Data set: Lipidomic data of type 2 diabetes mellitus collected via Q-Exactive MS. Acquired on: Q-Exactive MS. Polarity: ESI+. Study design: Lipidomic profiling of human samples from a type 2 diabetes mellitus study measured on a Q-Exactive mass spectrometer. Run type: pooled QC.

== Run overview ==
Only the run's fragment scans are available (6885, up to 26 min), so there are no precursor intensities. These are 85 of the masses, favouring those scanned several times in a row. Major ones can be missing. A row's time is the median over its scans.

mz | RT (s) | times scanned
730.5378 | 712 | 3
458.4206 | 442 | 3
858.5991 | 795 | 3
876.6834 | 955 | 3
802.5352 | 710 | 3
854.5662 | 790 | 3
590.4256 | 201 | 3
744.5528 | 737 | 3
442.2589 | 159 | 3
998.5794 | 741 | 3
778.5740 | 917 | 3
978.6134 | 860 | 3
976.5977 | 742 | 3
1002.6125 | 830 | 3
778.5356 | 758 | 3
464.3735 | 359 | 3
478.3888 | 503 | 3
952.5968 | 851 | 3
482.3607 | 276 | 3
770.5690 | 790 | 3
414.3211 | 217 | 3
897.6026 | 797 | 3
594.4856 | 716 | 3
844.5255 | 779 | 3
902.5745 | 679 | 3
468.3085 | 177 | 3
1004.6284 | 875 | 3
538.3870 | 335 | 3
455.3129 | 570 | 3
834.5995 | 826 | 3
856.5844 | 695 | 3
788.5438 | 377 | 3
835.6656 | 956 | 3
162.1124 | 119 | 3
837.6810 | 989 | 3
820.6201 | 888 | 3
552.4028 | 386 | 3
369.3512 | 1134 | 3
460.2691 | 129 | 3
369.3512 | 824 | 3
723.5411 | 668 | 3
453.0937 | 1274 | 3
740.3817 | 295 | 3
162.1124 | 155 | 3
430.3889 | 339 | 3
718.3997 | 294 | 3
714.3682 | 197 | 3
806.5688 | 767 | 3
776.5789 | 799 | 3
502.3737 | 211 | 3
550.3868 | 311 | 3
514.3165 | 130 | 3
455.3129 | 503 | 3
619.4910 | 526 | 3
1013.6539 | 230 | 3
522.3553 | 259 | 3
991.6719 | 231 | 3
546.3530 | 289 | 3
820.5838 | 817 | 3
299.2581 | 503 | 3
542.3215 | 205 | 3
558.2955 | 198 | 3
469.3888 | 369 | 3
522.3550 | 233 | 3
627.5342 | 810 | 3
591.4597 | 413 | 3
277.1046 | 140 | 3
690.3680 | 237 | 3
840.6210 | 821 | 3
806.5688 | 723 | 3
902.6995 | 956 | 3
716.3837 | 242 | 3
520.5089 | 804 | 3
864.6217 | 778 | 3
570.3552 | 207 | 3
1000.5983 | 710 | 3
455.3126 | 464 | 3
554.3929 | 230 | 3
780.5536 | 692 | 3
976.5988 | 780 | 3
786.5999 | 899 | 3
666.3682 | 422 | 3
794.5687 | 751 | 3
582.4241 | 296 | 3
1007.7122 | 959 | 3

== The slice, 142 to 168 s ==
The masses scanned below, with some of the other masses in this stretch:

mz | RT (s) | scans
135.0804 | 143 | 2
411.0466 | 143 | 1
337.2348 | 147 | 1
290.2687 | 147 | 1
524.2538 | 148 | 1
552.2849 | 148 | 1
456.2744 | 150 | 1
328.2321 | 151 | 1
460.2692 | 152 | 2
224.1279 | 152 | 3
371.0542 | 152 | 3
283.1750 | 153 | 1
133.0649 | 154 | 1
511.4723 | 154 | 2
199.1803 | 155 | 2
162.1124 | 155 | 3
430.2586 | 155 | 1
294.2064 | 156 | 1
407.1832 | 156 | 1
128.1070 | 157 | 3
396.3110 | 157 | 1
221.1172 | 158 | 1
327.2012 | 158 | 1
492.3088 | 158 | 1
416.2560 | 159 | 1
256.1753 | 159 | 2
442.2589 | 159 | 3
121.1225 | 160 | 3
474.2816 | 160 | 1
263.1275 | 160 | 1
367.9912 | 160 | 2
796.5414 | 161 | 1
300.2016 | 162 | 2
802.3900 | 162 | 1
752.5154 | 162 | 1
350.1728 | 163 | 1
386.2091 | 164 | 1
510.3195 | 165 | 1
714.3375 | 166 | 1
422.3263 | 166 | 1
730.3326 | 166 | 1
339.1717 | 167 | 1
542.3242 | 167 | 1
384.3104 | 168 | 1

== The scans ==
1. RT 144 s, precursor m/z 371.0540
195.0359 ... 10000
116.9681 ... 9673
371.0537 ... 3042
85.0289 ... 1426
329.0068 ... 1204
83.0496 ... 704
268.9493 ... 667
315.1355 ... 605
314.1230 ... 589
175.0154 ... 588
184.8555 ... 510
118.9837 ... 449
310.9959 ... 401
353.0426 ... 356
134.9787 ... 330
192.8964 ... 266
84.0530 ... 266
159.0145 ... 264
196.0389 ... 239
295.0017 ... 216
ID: Reads as metal adduct ion. (p = 0.78)

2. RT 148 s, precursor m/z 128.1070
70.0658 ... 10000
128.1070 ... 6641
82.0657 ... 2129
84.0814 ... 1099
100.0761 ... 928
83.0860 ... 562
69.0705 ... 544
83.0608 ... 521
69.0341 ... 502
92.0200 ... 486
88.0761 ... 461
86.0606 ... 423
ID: The ion is C7H14NO+. (p = 0.99)

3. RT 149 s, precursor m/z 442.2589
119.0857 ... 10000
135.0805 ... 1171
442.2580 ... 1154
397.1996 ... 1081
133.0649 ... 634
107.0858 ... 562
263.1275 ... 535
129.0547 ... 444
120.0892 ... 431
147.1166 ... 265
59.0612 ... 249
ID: Tentative composition C26H36NO5+. Another ion of the same compound would help confirm this. (p = 0.76)

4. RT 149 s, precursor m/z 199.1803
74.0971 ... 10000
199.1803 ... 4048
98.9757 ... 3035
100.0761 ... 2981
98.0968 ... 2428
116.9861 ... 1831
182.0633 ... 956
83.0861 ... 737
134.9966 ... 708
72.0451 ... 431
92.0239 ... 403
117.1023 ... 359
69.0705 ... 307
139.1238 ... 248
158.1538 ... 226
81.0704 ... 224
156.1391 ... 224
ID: Assigned ions: 100.0761 C5H10NO+, 74.0971 C4H12N+. C11H23N2O+; most likely C11H22N2O as [M+H]+. No structure assigned. (p = 0.97).
Candidates for C11H22N2O [M+H]+, with the chance of each: 3-cyclohexyl-1,1-diethylurea, CCN(CC)C(=O)NC1CCCCC1 14%; something else 86%

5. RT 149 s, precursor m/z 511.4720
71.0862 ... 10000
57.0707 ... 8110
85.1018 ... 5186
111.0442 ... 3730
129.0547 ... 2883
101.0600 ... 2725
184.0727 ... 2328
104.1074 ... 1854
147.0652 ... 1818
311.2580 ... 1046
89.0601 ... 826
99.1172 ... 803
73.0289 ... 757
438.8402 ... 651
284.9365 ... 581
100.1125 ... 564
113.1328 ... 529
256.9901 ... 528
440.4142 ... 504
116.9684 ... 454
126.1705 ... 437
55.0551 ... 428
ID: Fragment formulas: 129.0547 C6H9O3+, 111.0442 C6H7O2+, 101.0600 C5H9O2+, 85.1018 C6H13+, 71.0862 C5H11+, 57.0707 C4H9+. The ion is C32H63O4+. (p = 0.99) Likely class: Fatty Acyls.

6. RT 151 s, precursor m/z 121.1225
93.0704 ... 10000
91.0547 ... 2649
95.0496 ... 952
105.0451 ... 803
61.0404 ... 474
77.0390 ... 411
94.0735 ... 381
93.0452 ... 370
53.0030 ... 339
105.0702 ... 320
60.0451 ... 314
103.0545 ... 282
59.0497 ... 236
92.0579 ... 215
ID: No confident formula. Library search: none.

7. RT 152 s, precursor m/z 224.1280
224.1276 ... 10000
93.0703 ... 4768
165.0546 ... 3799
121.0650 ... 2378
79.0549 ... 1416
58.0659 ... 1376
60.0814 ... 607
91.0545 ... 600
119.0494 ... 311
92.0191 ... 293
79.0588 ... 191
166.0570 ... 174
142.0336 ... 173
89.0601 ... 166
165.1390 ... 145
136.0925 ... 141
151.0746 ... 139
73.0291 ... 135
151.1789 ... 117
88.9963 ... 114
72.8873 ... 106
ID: The ion is C12H18NO3+. (p = 1.00).
Candidates for C12H18NO3 [M]+, with the chance of each: tyrosine betaine, C[N+](C)(C)C(Cc1ccc(O)cc1)C(=O)O 10%; C[N+](C)(C)CC(OC(=O)O)c1ccccc1 (in silico) 5%; something else 85%

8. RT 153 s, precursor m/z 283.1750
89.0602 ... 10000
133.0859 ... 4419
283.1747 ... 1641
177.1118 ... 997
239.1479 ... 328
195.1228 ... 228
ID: Hexaethylene glycol, C12H26O7, [M+H]+, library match (level 2). SMILES OCCOCCOCCOCCOCCOCCO. Compound class: Organooxygen compounds.

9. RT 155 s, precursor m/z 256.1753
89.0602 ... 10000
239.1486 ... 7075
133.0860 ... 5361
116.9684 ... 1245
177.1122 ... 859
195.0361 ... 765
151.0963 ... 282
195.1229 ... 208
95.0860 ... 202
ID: Assigned product ions: 239.1486 C10H23O6+, 177.1122 C8H17O4+, 133.0860 C6H13O3+, 89.0602 C4H9O2+. C10H22O6, seen as [M+NH4]+; assigned to pentaethylene glycol, OCCOCCOCCOCCOCCO. (p = 0.91). Likely class: Organooxygen compounds.
Candidates for C10H22O6 [M+NH4]+, with the chance of each: pentaethylene glycol, OCCOCCOCCOCCOCCO 91%; something else 9%

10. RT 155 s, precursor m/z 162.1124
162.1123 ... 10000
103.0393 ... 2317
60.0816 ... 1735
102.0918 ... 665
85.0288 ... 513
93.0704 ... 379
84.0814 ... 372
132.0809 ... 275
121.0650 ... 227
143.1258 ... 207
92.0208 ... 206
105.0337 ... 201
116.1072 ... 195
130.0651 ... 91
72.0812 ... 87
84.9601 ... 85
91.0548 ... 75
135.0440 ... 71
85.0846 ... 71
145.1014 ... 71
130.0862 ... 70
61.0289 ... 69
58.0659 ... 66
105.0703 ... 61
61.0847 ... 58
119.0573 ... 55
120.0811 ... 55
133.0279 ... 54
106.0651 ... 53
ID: Fragments: 103.0393 C4H7O3+, 60.0816 C3H10N+. The ion is C7H16NO3+. (p = 1.00)

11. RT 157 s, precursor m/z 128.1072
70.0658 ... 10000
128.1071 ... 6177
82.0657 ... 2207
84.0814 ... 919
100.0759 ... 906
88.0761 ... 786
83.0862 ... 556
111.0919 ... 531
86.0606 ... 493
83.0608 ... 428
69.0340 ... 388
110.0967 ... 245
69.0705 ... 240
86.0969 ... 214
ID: The ion is C7H14NO+. (p = 0.99)

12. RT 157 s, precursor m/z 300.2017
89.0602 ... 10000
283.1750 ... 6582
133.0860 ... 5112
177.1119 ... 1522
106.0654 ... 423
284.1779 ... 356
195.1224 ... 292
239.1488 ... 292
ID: C12H26O7, seen as [M+NH4]+; assigned to Hexaethylene glycol, OCCOCCOCCOCCOCCOCCO. (p = 0.94). Likely class: Organooxygen compounds.
Candidates for C12H26O7 [M+NH4]+, with the chance of each: Hexaethylene glycol, OCCOCCOCCOCCOCCOCCO 94%; something else 6%

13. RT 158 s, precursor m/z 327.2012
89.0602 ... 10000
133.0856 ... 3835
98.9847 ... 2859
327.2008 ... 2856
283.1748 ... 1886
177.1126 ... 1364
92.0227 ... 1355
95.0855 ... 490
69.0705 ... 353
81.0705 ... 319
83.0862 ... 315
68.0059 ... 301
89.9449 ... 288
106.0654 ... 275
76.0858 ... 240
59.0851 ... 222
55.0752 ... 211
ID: Fragments: 177.1126 C8H17O4+, 133.0856 C6H13O3+, 89.0602 C4H9O2+. C14H30O8, seen as [M+H]+; assigned to heptaethylene glycol, OCCOCCOCCOCCOCCOCCOCCO. (p = 0.95). Likely class: Organooxygen compounds.
Candidates for C14H30O8 [M+H]+, with the chance of each: heptaethylene glycol, OCCOCCOCCOCCOCCOCCOCCO 95%; something else 5%

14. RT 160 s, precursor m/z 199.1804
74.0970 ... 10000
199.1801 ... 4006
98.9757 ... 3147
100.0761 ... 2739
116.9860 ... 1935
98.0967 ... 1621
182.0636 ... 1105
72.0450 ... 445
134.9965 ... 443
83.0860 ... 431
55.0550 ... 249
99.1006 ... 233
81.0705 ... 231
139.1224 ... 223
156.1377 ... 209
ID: C11H23N2O+; most likely C11H22N2O as [M+H]+. No structure assigned. (p = 0.96).
Candidates for C11H22N2O [M+H]+, with the chance of each: 3-cyclohexyl-1,1-diethylurea, CCN(CC)C(=O)NC1CCCCC1 13%; something else 87%

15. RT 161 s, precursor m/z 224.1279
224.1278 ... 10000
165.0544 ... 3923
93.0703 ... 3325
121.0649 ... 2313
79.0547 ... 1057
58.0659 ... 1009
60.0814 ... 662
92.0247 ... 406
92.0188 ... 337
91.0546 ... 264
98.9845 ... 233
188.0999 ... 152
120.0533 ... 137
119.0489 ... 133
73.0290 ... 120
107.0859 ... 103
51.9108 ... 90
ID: The ion is C12H18NO3+. (p = 1.00).
Candidates for C12H18NO3 [M]+, with the chance of each: tyrosine betaine, C[N+](C)(C)C(Cc1ccc(O)cc1)C(=O)O 10%; C[N+](C)(C)CC(OC(=O)O)c1ccccc1 (in silico) 5%; something else 85%

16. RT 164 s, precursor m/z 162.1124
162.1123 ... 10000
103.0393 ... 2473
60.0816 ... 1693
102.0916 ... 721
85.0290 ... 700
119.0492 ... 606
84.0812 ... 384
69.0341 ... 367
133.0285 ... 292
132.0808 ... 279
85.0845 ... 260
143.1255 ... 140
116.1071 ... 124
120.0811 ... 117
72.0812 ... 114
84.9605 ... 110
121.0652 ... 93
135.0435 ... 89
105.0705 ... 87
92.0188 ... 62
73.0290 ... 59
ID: Assigned ions: 103.0393 C4H7O3+, 60.0816 C3H10N+. The ion is C7H16NO3+. (p = 1.00)

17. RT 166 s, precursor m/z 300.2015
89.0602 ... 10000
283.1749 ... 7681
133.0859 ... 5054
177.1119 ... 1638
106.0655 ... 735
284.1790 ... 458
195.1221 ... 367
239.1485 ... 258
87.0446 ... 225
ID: C12H26O7, seen as [M+NH4]+; assigned to Hexaethylene glycol, OCCOCCOCCOCCOCCOCCO. (p = 0.94). Likely class: Organooxygen compounds.
Candidates for C12H26O7 [M+NH4]+, with the chance of each: Hexaethylene glycol, OCCOCCOCCOCCOCCOCCO 94%; something else 6%

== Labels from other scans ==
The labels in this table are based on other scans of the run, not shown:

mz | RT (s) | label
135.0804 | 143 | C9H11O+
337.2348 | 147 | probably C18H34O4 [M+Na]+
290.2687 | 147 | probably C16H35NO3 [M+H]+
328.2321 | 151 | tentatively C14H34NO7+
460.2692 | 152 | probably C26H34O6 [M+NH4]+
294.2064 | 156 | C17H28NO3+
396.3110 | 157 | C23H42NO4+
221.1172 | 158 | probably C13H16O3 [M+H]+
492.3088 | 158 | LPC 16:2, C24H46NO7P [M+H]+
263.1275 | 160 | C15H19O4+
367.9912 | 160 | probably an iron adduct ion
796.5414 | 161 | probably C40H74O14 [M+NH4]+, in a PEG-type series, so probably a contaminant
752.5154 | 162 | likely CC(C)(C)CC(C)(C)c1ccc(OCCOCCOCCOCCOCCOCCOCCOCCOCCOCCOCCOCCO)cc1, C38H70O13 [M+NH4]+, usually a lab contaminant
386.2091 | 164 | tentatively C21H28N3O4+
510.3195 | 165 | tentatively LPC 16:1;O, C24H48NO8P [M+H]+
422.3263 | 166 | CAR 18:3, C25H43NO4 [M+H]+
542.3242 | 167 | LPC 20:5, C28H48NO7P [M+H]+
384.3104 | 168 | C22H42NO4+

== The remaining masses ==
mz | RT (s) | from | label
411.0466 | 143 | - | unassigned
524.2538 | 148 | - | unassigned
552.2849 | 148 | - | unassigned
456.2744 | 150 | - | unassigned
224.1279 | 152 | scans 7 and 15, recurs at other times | C12H18NO3+ (perhaps background, or a peak's tail)
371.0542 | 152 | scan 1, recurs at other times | probably a metal adduct ion (perhaps background, or a peak's tail)
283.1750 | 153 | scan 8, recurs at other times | putatively Hexaethylene glycol, C12H26O7 [M+H]+, usually a lab contaminant (perhaps background, or a peak's tail)
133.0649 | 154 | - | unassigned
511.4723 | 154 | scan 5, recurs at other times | C32H63O4+ (perhaps background, or a peak's tail)
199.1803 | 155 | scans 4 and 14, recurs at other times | probably C11H22N2O [M+H]+ (perhaps background, or a peak's tail)
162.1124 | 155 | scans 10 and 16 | C7H16NO3+
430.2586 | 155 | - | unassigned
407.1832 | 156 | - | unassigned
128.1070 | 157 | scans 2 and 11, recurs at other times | C7H14NO+ (perhaps background, or a peak's tail)
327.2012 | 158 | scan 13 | heptaethylene glycol, C14H30O8 [M+H]+, usually a lab contaminant
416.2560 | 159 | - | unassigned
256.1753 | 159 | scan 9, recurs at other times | pentaethylene glycol, C10H22O6 [M+NH4]+, usually a lab contaminant (perhaps background, or a peak's tail)
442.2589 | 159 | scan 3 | tentatively C26H36NO5+
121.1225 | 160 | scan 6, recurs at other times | unassigned (perhaps background, or a peak's tail)
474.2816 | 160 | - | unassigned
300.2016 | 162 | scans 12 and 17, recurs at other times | Hexaethylene glycol, C12H26O7 [M+NH4]+, usually a lab contaminant (perhaps background, or a peak's tail)
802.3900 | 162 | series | likely an ethoxylated polymer, one of a series 44.026 Da apart in neutral mass
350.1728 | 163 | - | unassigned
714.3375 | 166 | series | likely an ethoxylated polymer, one of a series 44.026 Da apart in neutral mass
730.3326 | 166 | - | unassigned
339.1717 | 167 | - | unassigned